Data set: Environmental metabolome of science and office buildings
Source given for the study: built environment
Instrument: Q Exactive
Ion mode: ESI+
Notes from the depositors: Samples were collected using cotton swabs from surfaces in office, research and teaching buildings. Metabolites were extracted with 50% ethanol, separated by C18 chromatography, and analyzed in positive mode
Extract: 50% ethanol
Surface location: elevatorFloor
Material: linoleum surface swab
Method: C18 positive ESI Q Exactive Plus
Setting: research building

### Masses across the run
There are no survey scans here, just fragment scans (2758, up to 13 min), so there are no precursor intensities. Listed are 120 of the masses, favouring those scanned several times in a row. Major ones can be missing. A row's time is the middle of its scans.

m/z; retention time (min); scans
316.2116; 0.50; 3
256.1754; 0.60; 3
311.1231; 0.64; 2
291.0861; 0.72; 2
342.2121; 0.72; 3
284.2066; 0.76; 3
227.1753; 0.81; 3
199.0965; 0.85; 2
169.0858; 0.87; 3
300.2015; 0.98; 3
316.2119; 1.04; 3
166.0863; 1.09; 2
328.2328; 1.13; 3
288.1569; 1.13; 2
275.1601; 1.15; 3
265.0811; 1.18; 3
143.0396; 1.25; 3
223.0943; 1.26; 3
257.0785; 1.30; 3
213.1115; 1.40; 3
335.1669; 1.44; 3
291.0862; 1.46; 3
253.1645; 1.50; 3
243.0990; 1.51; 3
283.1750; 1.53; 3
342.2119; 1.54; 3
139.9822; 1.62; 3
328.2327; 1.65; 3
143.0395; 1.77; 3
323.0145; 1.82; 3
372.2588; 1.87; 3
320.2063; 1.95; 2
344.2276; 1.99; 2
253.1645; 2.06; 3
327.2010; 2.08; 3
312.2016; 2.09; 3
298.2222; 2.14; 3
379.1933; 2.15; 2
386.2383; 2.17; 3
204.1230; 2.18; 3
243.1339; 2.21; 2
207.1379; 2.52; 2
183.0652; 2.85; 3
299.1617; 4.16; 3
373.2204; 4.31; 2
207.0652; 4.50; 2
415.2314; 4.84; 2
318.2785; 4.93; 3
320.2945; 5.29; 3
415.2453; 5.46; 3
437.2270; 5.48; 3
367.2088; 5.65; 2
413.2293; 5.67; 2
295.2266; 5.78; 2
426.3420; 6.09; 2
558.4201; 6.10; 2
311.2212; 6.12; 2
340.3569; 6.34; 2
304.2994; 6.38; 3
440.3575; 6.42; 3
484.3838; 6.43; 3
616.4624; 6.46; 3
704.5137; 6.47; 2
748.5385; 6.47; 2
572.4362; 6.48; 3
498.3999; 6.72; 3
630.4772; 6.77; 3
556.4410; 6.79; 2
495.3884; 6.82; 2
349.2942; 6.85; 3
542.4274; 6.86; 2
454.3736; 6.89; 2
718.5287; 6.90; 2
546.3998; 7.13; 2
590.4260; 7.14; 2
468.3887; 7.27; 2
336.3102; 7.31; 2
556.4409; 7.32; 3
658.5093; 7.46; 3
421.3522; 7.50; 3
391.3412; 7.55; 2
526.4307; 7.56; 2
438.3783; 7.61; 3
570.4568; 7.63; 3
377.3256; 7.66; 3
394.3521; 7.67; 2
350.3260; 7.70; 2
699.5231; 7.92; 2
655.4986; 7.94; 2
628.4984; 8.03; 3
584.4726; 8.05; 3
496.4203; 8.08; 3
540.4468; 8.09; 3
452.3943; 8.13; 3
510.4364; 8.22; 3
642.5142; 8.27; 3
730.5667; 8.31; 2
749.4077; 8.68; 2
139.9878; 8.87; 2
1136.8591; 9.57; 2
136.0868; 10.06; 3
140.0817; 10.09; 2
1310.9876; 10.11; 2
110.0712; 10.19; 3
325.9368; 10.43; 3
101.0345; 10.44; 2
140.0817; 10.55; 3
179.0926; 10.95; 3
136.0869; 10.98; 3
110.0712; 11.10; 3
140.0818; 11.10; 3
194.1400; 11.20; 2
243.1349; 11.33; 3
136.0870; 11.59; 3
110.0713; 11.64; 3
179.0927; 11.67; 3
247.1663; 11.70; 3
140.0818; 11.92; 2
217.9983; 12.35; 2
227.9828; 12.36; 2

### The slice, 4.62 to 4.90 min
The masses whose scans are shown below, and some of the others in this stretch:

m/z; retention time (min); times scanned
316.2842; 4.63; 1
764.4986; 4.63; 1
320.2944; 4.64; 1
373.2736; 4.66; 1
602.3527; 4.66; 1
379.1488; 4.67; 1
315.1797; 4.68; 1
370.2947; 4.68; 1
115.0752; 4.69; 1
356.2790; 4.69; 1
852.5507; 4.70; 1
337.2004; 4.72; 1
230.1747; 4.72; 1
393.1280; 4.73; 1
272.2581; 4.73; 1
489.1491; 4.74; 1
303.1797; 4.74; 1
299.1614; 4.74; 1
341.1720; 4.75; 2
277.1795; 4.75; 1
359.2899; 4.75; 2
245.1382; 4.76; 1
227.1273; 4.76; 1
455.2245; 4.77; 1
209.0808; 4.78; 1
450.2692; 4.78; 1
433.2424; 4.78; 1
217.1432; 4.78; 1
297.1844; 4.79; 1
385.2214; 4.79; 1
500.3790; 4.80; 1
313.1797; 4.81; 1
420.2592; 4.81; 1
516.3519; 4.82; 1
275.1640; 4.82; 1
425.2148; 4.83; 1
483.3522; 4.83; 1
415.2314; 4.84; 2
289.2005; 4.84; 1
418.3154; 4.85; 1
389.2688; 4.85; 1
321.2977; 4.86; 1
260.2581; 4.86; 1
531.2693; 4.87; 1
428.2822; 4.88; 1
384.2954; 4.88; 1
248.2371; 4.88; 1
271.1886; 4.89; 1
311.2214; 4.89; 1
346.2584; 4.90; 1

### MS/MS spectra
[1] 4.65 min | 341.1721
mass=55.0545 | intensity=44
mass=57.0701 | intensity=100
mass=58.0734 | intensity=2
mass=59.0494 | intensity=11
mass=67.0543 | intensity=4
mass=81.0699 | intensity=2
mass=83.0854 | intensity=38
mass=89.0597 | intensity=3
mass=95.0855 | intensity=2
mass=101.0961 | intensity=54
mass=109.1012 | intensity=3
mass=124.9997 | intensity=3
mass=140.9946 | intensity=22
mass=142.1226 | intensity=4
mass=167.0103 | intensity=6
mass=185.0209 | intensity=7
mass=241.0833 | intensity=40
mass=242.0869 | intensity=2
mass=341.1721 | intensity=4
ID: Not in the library, but it fragments like Bis(2-butoxyethyl) hydrogen phosphate (CCCCOCCOP(=O)(O)OCCOCCCC) offset by +42.0106 = +C2H2O. (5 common, 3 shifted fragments) Likely C14H29O7P, observed as [M+H]+. Treat the relationship as a lead only.
Fragment ions: 55.0545: C4H7+; 57.0701: C4H9+; 59.0494: C3H7O+; 83.0854: C6H11+; 101.0961: C6H13O+; 140.9946: C2H6O5P+; 185.0209: C4H10O6P+; 241.0833: C8H18O6P+; 341.1721: C14H30O7P+ (precursor)

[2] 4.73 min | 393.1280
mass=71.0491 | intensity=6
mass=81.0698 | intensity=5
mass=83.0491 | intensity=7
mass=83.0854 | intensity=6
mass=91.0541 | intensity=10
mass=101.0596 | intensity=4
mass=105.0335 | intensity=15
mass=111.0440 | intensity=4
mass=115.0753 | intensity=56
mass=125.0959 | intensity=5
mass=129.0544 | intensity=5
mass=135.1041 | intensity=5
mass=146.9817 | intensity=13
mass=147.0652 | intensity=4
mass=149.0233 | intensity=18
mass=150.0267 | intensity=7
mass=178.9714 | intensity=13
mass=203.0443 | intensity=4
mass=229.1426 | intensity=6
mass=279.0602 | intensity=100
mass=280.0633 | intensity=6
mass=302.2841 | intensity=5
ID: Small ions: 125.0959 C8H13O+, 115.0753 C6H11O2+, 91.0541 C7H7+, 83.0854 C6H11+, 83.0491 C5H7O+, 71.0491 C4H7O+.

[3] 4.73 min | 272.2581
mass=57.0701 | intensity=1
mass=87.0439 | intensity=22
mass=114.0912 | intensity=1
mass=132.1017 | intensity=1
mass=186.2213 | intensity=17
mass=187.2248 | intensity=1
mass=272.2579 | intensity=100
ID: Likely 3-carboxypropyl-decyl-dimethylazanium, CCCCCCCCCC[N+](C)(C)CCCC(=O)O or a close isomer (C16H34NO2, [M]+). Estimated probability 0.76. Likely class: Fatty Acyls.
Fragment ions: 87.0439: C4H7O2+; 132.1017: C6H14NO2+; 186.2213: C12H28N+; 272.2579: C16H34NO2+ (precursor)

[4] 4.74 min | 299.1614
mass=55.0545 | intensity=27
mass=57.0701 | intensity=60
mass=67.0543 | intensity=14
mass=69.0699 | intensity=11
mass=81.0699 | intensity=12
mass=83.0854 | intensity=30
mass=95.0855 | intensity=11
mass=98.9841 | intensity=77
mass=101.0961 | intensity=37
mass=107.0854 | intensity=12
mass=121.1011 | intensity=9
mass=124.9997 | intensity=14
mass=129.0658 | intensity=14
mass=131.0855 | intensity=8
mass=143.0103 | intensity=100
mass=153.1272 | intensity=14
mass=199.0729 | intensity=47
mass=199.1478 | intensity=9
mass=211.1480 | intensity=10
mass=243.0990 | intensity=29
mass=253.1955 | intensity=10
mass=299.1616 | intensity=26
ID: Likely Bis(2-butoxyethyl) hydrogen phosphate, CCCCOCCOP(=O)(O)OCCOCCCC or a close isomer (C12H27O6P, [M+H]+). Estimated probability 0.77. Likely class: Organic phosphoric acids and derivatives.
Possible structures for C12H27O6P [M+H]+ (probability): Bis(2-butoxyethyl) hydrogen phosphate, CCCCOCCOP(=O)(O)OCCOCCCC: 0.41; none of these: 0.59
Fragment ions: 55.0545: C4H7+; 57.0701: C4H9+; 67.0543: C5H7+; 69.0699: C5H9+; 81.0699: C6H9+; 83.0854: C6H11+; 95.0855: C7H11+; 98.9841: H4O4P+; 101.0961: C6H13O+; 107.0854: C8H11+; 121.1011: C9H13+; 124.9997: C2H6O4P+; 131.0855: C10H11+; 143.0103: C2H8O5P+; 153.1272: C10H17O+; 199.0729: C6H16O5P+; 243.0990: C8H20O6P+; 299.1616: C12H28O6P+ (precursor)

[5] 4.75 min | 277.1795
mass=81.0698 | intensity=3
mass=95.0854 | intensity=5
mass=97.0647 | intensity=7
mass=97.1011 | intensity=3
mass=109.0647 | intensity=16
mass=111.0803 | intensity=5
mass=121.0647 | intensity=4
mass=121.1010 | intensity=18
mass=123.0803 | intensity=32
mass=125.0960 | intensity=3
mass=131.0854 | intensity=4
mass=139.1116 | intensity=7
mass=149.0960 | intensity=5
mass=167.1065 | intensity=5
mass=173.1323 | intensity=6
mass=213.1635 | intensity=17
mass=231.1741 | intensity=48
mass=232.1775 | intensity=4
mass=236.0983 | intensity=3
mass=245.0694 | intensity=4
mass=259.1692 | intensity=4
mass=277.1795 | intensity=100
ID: Ion formula C17H25O3+; adduct and structure open. Estimated probability 1.00.
Fragment ions: 81.0698: C6H9+; 95.0854: C7H11+; 97.0647: C6H9O+; 97.1011: C7H13+; 109.0647: C7H9O+; 111.0803: C7H11O+; 121.0647: C8H9O+; 121.1010: C9H13+; 123.0803: C8H11O+; 125.0960: C8H13O+; 131.0854: C10H11+; 139.1116: C9H15O+; 149.0960: C10H13O+; 167.1065: C10H15O2+; 173.1323: C13H17+; 213.1635: C16H21+; 231.1741: C16H23O+; 259.1692: C17H23O2+; 277.1795: C17H25O3+ (precursor)

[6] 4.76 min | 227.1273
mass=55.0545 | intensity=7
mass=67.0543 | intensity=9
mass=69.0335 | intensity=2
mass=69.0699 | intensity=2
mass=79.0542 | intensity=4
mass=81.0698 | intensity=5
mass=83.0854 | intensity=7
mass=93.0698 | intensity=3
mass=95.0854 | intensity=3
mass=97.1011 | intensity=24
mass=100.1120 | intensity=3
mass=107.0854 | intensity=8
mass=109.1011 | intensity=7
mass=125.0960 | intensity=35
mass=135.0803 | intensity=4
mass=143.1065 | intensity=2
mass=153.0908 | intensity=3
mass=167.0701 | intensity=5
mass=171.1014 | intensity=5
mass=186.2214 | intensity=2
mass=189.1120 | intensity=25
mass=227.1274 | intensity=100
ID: Ion formula C12H19O4+; adduct and structure open. Possibly formed in the source. Estimated probability 1.00.
Fragment ions: 55.0545: C4H7+; 67.0543: C5H7+; 69.0335: C4H5O+; 69.0699: C5H9+; 79.0542: C6H7+; 81.0698: C6H9+; 83.0854: C6H11+; 93.0698: C7H9+; 95.0854: C7H11+; 97.1011: C7H13+; 107.0854: C8H11+; 109.1011: C8H13+; 125.0960: C8H13O+; 135.0803: C9H11O+; 143.1065: C8H15O2+; 153.0908: C9H13O2+; 167.0701: C9H11O3+; 171.1014: C9H15O3+; 189.1120: C9H17O4+; 227.1274: C12H19O4+ (precursor)

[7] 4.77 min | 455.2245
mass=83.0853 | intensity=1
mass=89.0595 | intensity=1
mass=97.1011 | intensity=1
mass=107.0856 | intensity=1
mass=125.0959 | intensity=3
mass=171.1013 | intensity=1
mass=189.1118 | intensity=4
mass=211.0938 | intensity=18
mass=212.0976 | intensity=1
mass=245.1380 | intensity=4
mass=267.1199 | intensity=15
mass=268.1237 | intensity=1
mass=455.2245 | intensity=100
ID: Ion formula probably C21H36NaO9+.
Fragment ions: 89.0595: C4H9O2+; 97.1011: C7H13+; 125.0959: C8H13O+; 171.1013: C9H15O3+; 189.1118: C9H17O4+; 211.0938: C9H16NaO4+; 245.1380: C12H21O5+; 267.1199: C12H20NaO5+; 455.2245: C21H36NaO9+ (precursor)

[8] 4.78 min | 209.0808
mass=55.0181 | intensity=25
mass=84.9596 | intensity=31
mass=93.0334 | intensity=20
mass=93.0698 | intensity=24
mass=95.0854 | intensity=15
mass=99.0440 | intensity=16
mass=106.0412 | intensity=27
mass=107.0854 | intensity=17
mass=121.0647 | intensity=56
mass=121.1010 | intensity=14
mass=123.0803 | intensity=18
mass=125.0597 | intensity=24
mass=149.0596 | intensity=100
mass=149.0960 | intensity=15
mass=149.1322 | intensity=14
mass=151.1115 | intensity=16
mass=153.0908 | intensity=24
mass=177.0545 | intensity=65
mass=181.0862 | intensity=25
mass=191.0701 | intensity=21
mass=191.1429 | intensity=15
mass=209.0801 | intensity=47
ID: Ion formula C11H13O4+; adduct and structure open. Estimated probability 1.00.
Fragment ions: 55.0181: C3H3O+; 93.0334: C6H5O+; 93.0698: C7H9+; 95.0854: C7H11+; 99.0440: C5H7O2+; 106.0412: C7H6O+•; 107.0854: C8H11+; 121.0647: C8H9O+; 121.1010: C9H13+; 123.0803: C8H11O+; 125.0597: C7H9O2+; 149.0596: C9H9O2+; 153.0908: C9H13O2+; 177.0545: C10H9O3+; 181.0862: C10H13O3+; 191.0701: C11H11O3+; 209.0801: C11H13O4+ (precursor)

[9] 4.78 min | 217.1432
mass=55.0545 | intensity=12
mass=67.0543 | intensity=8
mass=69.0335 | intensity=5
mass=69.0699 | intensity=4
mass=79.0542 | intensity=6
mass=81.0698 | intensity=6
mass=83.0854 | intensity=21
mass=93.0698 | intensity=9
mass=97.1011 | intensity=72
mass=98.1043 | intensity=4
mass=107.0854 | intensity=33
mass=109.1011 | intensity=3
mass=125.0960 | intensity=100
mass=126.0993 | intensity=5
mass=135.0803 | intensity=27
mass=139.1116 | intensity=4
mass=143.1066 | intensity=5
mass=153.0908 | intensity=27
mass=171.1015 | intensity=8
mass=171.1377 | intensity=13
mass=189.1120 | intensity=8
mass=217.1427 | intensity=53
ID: Tentatively azelaic acid monoethyl ester, CCOC(=O)CCCCCCCC(=O)O (C11H20O4, [M+H]+). Estimated probability 0.55.
Possible structures for C11H20O4 [M+H]+ (probability): azelaic acid monoethyl ester, CCOC(=O)CCCCCCCC(=O)O: 0.55; Undecanedioic acid, O=C(O)CCCCCCCCCC(=O)O: 0.03; none of these: 0.42
Fragment ions: 55.0545: C4H7+; 67.0543: C5H7+; 69.0335: C4H5O+; 79.0542: C6H7+; 81.0698: C6H9+; 83.0854: C6H11+; 93.0698: C7H9+; 97.1011: C7H13+; 107.0854: C8H11+; 125.0960: C8H13O+; 135.0803: C9H11O+; 143.1066: C8H15O2+; 153.0908: C9H13O2+; 171.1015: C9H15O3+; 171.1377: C10H19O2+; 189.1120: C9H17O4+; 217.1427: C11H21O4+ (precursor)

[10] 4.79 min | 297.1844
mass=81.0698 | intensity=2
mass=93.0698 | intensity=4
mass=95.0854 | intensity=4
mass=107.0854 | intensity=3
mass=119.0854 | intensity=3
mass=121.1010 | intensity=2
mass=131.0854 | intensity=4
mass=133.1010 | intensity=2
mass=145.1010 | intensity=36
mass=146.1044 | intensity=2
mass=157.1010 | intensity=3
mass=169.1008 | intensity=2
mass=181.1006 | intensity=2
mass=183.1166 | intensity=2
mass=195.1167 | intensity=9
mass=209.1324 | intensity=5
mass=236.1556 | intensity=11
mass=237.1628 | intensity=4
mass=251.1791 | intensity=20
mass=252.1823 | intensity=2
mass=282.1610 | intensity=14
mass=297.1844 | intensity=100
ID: Ion formula C20H25O2+; adduct and structure open. Estimated probability 1.00. Likely class: Prenol lipids.
Fragment ions: 81.0698: C6H9+; 93.0698: C7H9+; 95.0854: C7H11+; 107.0854: C8H11+; 119.0854: C9H11+; 121.1010: C9H13+; 131.0854: C10H11+; 145.1010: C11H13+; 157.1010: C12H13+; 169.1008: C13H13+; 181.1006: C14H13+; 183.1166: C14H15+; 195.1167: C15H15+; 209.1324: C16H17+; 236.1556: C18H20+•; 237.1628: C18H21+; 251.1791: C19H23+; 282.1610: C19H22O2+•; 297.1844: C20H25O2+ (precursor)

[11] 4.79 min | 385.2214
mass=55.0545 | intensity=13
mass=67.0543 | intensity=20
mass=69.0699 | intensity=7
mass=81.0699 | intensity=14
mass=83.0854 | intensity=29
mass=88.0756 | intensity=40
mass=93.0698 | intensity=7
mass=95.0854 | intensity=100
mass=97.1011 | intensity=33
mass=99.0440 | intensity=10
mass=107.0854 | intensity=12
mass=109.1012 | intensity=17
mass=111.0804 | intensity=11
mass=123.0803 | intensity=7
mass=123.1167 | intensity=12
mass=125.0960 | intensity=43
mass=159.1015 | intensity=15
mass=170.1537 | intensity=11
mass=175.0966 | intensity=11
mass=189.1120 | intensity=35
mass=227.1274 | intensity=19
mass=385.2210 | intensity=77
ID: Ion formula probably C20H33O7+. Another ion of the same compound would help confirm this. Estimated probability 0.81.
Fragment ions: 55.0545: C4H7+; 67.0543: C5H7+; 69.0699: C5H9+; 81.0699: C6H9+; 83.0854: C6H11+; 93.0698: C7H9+; 95.0854: C7H11+; 97.1011: C7H13+; 99.0440: C5H7O2+; 107.0854: C8H11+; 109.1012: C8H13+; 111.0804: C7H11O+; 123.0803: C8H11O+; 123.1167: C9H15+; 125.0960: C8H13O+; 159.1015: C8H15O3+; 175.0966: C8H15O4+; 189.1120: C9H17O4+; 227.1274: C12H19O4+; 385.2210: C20H33O7+ (precursor)

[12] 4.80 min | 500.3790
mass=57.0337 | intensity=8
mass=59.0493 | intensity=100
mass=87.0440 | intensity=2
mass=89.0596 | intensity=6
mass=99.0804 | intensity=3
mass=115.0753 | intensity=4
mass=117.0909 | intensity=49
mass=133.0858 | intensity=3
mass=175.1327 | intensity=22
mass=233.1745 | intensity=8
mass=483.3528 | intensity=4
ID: Likely PPG (8), CC(O)COC(C)COC(C)COC(C)COC(C)COC(C)COC(C)COC(C)CO (C24H50O9, [M+NH4]+). Estimated probability 0.72. Likely class: Organooxygen compounds.
Possible structures for C24H50O9 [M+NH4]+ (probability): PPG (8), CC(O)COC(C)COC(C)COC(C)COC(C)COC(C)COC(C)COC(C)CO: 0.72; CC(O)COC(C)COC(C)COC(C)COCC(C)OCC(C)OCC(C)OCC(C)O: 0.06; none of these: 0.22
Fragment ions: 57.0337: C3H5O+; 59.0493: C3H7O+; 89.0596: C4H9O2+ from *COC(C)CO; 115.0753: C6H11O2+; 117.0909: C6H13O2+; 175.1327: C9H19O3+; 233.1745: C12H25O4+; 483.3528: C24H51O9+

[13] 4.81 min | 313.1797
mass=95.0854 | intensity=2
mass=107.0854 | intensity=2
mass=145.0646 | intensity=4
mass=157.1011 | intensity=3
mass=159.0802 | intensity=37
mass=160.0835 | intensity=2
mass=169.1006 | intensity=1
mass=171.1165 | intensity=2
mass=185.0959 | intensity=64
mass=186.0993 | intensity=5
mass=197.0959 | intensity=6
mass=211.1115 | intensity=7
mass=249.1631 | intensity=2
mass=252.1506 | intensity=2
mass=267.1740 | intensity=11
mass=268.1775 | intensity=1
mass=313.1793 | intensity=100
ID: Ion formula C20H25O3+; adduct and structure open. Estimated probability 1.00. Likely class: Prenol lipids.
Fragment ions: 145.0646: C10H9O+; 157.1011: C12H13+; 159.0802: C11H11O+; 185.0959: C13H13O+; 197.0959: C14H13O+; 211.1115: C15H15O+; 267.1740: C19H23O+; 313.1793: C20H25O3+ (precursor)

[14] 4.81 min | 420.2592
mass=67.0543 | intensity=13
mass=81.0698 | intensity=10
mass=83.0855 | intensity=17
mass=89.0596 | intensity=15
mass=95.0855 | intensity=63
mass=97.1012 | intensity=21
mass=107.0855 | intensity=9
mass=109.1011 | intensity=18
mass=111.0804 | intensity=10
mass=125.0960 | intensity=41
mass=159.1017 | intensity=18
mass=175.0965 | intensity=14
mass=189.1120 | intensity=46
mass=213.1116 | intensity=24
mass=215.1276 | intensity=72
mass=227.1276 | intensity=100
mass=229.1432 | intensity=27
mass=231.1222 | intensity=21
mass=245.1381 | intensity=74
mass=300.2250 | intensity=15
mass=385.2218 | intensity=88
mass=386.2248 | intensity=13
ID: Ion formula probably C20H38NO8+.
Fragment ions: 67.0543: C5H7+; 81.0698: C6H9+; 83.0855: C6H11+; 89.0596: C4H9O2+; 95.0855: C7H11+; 97.1012: C7H13+; 107.0855: C8H11+; 109.1011: C8H13+; 111.0804: C7H11O+; 125.0960: C8H13O+; 159.1017: C8H15O3+; 175.0965: C8H15O4+; 189.1120: C9H17O4+; 213.1116: C11H17O4+; 215.1276: C11H19O4+; 227.1276: C12H19O4+; 229.1432: C12H21O4+; 231.1222: C11H19O5+; 245.1381: C12H21O5+; 385.2218: C20H33O7+

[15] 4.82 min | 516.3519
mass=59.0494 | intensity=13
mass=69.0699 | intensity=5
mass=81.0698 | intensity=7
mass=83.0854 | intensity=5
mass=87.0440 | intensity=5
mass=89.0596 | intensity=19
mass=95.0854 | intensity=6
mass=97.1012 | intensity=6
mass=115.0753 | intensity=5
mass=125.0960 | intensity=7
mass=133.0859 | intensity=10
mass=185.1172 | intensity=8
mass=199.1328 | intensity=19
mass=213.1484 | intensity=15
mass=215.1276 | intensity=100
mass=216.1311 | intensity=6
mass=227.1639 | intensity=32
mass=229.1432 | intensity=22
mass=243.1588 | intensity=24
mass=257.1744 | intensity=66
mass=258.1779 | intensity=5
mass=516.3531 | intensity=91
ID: Ion formula probably C27H50NO8+. Estimated probability 0.77.
Fragment ions: 59.0494: C3H7O+; 69.0699: C5H9+; 81.0698: C6H9+; 83.0854: C6H11+; 87.0440: C4H7O2+; 95.0854: C7H11+; 97.1012: C7H13+; 115.0753: C6H11O2+; 125.0960: C8H13O+; 185.1172: C10H17O3+; 199.1328: C11H19O3+; 213.1484: C12H21O3+; 215.1276: C11H19O4+; 227.1639: C13H23O3+; 229.1432: C12H21O4+; 243.1588: C13H23O4+; 257.1744: C14H25O4+; 516.3531: C27H50NO8+ (precursor)

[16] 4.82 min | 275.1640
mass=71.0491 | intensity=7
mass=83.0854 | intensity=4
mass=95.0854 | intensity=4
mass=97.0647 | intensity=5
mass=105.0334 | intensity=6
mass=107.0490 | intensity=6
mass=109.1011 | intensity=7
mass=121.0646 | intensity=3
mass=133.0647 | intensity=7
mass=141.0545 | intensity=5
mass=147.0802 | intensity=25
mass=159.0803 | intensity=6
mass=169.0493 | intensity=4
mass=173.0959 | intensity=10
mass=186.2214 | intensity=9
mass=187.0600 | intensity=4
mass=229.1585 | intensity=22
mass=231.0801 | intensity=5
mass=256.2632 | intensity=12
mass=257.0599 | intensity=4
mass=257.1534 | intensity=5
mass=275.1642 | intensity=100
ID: Tentatively Podocarpic acid, CC1(C(=O)O)CCCC2(C)c3cc(O)ccc3CCC12 (C17H22O3, [M+H]+). Estimated probability 0.59.
Possible structures for C17H22O3 [M+H]+ (probability): Podocarpic acid, CC1(C(=O)O)CCCC2(C)c3cc(O)ccc3CCC12: 0.59; 13-Hydroxy-8,11,13-podocarpatrien-18-oic acid, CC1(C(=O)O)CCCC2(C)c3ccc(O)cc3CCC12: 0.19; CC1C(C(=O)O)CCC2(C)c3ccc(O)cc3CCC12: 0.03; none of these: 0.19
Fragment ions: 71.0491: C4H7O+; 83.0854: C6H11+; 95.0854: C7H11+; 97.0647: C6H9O+; 105.0334: C7H5O+; 107.0490: C7H7O+; 109.1011: C8H13+; 121.0646: C8H9O+; 133.0647: C9H9O+; 141.0545: C7H9O3+; 147.0802: C10H11O+; 159.0803: C11H11O+; 173.0959: C12H13O+; 229.1585: C16H21O+; 257.1534: C17H21O2+; 275.1642: C17H23O3+ (precursor)

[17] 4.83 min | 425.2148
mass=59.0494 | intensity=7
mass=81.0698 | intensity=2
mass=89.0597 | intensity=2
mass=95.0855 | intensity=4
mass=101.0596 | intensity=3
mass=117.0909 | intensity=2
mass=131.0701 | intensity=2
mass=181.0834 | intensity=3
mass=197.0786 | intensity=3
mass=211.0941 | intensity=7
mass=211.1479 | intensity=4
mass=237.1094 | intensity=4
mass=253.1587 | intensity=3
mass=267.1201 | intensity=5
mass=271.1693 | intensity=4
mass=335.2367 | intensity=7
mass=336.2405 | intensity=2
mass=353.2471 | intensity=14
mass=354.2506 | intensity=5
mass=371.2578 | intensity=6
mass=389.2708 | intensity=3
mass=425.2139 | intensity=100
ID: Ion C20H34NaO8+, likely [M+Na]+ of C20H34O8; structure open. This scan alone may not settle the call. Estimated probability 0.81.
Fragment ions: 59.0494: C3H7O+; 81.0698: C6H9+; 89.0597: C4H9O2+; 95.0855: C7H11+; 101.0596: C5H9O2+; 117.0909: C6H13O2+; 131.0701: C6H11O3+; 181.0834: C8H14NaO3+; 197.0786: C8H14NaO4+; 211.0941: C9H16NaO4+; 211.1479: C16H19+; 237.1094: C11H18NaO4+; 253.1587: C18H21O+; 267.1201: C12H20NaO5+; 271.1693: C18H23O2+; 425.2139: C20H34NaO8+ (precursor)

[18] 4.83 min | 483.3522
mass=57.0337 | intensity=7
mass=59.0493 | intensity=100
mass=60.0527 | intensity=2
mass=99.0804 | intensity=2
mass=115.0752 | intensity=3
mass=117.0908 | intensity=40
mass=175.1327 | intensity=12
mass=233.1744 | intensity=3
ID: Comes out with scan 12, and the two masses fit one molecule, C24H50O9, as [M+NH4]+ there and [M+H]+ here. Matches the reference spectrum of PPG (8). Formula C24H50O9, ion [M+H]+, structure C(OC(C)CO)C(C)OCC(C)OCC(C)OCC(C)OCC(C)OCC(C)OCC(C)O. Class: Organooxygen compounds.
Fragment ions: 57.0337: C3H5O+; 59.0493: C3H7O+; 99.0804: C6H11O+; 115.0752: C6H11O2+; 117.0908: C6H13O2+; 175.1327: C9H19O3+; 233.1744: C12H25O4+

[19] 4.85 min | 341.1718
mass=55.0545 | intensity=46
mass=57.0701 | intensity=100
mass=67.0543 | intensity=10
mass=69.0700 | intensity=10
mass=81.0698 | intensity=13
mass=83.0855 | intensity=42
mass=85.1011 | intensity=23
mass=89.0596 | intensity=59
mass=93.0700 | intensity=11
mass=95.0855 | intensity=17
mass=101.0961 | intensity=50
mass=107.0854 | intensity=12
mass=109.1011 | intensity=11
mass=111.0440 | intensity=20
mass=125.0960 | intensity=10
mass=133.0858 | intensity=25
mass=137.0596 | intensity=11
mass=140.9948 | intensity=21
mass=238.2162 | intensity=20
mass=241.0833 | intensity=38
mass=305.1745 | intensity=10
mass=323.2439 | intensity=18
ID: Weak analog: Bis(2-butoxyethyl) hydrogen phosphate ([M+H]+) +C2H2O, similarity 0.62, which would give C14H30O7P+. Ranked ion formulas (unconfirmed): C14H30O7P+ 0.35. Small ions: 125.0960 C8H13O+, 111.0440 C6H7O2+, 109.1011 C8H13+, 107.0854 C8H11+, 101.0961 C6H13O+, 95.0855 C7H11+, 93.0700 C7H9+, 89.0596 C4H9O2+, 85.1011 C6H13+, 83.0855 C6H11+, 81.0698 C6H9+, 69.0700 C5H9+, 67.0543 C5H7+, 57.0701 C4H9+, 55.0545 C4H7+. Commonly read as 89.0596 (polyethylene glycol unit), though other structures fit.

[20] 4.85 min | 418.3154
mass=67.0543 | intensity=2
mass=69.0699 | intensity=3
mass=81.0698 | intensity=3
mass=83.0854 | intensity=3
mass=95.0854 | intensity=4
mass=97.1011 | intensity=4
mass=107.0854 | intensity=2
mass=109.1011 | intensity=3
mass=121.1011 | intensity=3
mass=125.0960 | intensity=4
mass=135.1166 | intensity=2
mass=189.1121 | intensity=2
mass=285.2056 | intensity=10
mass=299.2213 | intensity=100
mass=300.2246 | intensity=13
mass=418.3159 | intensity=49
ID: Ranked ion formulas (unconfirmed): C22H44NO6+ 0.65. Under C22H44NO6+: assigned ions: 299.2213 C17H31O4+, 285.2056 C16H29O4+, 95.0854 C7H11+.

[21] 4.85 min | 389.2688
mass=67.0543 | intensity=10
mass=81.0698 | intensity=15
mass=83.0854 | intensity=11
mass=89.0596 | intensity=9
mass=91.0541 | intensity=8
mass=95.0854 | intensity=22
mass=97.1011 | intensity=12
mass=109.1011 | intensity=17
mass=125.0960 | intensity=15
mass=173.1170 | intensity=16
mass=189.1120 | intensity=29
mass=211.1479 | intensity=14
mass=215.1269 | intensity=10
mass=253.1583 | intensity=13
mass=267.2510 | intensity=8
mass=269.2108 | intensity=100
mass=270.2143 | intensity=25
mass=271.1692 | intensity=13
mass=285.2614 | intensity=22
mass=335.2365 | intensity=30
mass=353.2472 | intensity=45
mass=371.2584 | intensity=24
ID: Ion formula C24H37O4+; adduct and structure open. Estimated probability 0.91.
Fragment ions: 67.0543: C5H7+; 81.0698: C6H9+; 83.0854: C6H11+; 91.0541: C7H7+; 95.0854: C7H11+; 97.1011: C7H13+; 109.1011: C8H13+; 125.0960: C8H13O+; 173.1170: C9H17O3+; 189.1120: C9H17O4+; 211.1479: C16H19+; 215.1269: C11H19O4+; 269.2108: C16H29O3+; 271.1692: C18H23O2+; 335.2365: C24H31O+; 353.2472: C24H33O2+; 371.2584: C24H35O3+

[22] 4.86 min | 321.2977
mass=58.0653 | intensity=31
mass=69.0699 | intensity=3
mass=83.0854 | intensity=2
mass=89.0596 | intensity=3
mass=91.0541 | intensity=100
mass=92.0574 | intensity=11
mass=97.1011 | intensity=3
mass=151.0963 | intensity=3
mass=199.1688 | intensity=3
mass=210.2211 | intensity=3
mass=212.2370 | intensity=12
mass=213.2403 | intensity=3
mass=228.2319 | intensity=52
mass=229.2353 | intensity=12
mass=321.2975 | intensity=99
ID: Ion formula probably C21H38NO+. What was isolated is the M+1 isotope of that ion. Estimated probability 0.89.

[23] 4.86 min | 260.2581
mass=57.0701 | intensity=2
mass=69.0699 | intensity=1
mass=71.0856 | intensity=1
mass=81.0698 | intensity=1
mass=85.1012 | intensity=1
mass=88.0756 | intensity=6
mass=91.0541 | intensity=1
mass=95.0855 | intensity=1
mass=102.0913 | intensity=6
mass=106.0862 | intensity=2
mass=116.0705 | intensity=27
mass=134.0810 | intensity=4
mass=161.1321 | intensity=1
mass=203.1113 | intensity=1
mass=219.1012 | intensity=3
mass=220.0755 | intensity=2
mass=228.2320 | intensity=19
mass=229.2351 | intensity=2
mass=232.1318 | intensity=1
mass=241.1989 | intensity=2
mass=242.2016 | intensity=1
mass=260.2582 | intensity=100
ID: Ion formula probably C15H34NO2+.

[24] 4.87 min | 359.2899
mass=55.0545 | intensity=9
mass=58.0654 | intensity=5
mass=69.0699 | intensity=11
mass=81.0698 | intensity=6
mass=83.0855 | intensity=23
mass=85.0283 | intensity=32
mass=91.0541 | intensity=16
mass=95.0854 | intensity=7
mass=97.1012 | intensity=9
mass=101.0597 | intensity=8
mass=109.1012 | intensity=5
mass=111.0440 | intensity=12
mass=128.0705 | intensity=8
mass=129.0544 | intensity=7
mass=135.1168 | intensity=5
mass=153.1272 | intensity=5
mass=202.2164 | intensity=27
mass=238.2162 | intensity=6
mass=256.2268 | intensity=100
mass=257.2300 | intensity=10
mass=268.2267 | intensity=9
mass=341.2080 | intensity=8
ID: Ion C19H39N2O4+, likely [M+H]+ of C19H38N2O4; structure open. This scan alone may not settle the call. Estimated probability 0.86.
Fragment ions: 55.0545: C4H7+; 58.0654: C3H8N+; 69.0699: C5H9+; 81.0698: C6H9+; 83.0855: C6H11+; 85.0283: C4H5O2+; 91.0541: C7H7+; 95.0854: C7H11+; 97.1012: C7H13+; 101.0597: C5H9O2+; 109.1012: C8H13+; 111.0440: C6H7O2+; 128.0705: C6H10NO2+; 129.0544: C6H9O3+; 135.1168: C10H15+; 153.1272: C10H17O+; 202.2164: C12H28NO+; 238.2162: C15H28NO+; 256.2268: C15H30NO2+; 268.2267: C16H30NO2+

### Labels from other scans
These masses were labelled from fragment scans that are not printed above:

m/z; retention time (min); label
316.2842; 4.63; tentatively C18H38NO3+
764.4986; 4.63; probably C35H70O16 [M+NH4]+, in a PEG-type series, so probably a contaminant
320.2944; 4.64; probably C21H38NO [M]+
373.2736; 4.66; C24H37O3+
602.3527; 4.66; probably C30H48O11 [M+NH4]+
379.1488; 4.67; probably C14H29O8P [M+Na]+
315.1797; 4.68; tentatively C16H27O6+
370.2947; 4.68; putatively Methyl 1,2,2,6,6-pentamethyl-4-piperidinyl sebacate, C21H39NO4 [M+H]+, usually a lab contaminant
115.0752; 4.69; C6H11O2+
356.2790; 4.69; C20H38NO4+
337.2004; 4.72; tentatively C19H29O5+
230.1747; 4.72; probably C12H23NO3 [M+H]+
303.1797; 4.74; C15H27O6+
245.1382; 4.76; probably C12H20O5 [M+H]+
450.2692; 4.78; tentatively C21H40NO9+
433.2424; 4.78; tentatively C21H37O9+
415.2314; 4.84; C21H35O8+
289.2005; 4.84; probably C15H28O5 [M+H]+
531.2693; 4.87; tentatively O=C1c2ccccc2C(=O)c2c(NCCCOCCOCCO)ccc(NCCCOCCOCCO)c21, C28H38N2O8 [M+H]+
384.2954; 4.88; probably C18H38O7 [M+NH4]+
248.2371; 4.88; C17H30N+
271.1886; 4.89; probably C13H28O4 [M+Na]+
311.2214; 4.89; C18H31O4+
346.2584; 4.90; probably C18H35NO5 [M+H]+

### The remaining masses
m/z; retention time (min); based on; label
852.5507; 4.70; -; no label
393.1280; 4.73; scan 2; no label
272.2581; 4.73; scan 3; likely 3-carboxypropyl-decyl-dimethylazanium or an isomer, C16H34NO2 [M]+, usually a lab contaminant
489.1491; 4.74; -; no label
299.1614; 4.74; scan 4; likely Bis(2-butoxyethyl) hydrogen phosphate or an isomer, C12H27O6P [M+H]+, usually a lab contaminant
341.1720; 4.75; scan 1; probably C14H29O7P [M+H]+
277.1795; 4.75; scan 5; C17H25O3+
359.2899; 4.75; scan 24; probably C19H38N2O4 [M+H]+
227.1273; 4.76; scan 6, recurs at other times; C12H19O4+ (perhaps background, or a peak's tail)
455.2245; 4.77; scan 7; tentatively C21H36NaO9+
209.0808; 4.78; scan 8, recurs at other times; C11H13O4+ (perhaps background, or a peak's tail)
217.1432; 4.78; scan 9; tentatively azelaic acid monoethyl ester, C11H20O4 [M+H]+
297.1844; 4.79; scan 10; C20H25O2+
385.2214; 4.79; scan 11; tentatively C20H33O7+
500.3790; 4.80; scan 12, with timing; probably [M+NH4]+ of the molecule that gives 483.3522 (putatively PPG (8)), usually a lab contaminant
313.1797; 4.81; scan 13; C20H25O3+
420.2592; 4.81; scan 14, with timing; probably [M+NH4]+ of the molecule that gives 425.2148 (C20H34O8)
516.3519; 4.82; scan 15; tentatively C27H50NO8+
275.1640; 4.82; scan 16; tentatively Podocarpic acid, C17H22O3 [M+H]+
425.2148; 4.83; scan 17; probably C20H34O8 [M+Na]+
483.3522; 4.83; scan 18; putatively PPG (8), C24H50O9 [M+H]+, usually a lab contaminant
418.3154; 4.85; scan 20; no label
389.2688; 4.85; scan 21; C24H37O4+
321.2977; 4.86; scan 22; perhaps an isotope peak of C21H38NO+
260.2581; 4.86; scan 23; tentatively C15H34NO2+
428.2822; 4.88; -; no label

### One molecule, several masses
- At 4.83 min, 2 masses probably come from one molecule, C20H34O8: 425.2148 [M+Na]+ and 420.2592 [M+NH4]+.
- At 4.83 min, 2 masses probably come from one molecule, putatively PPG (8) (C24H50O9), usually a lab contaminant: 483.3522 [M+H]+ and 500.3790 [M+NH4]+.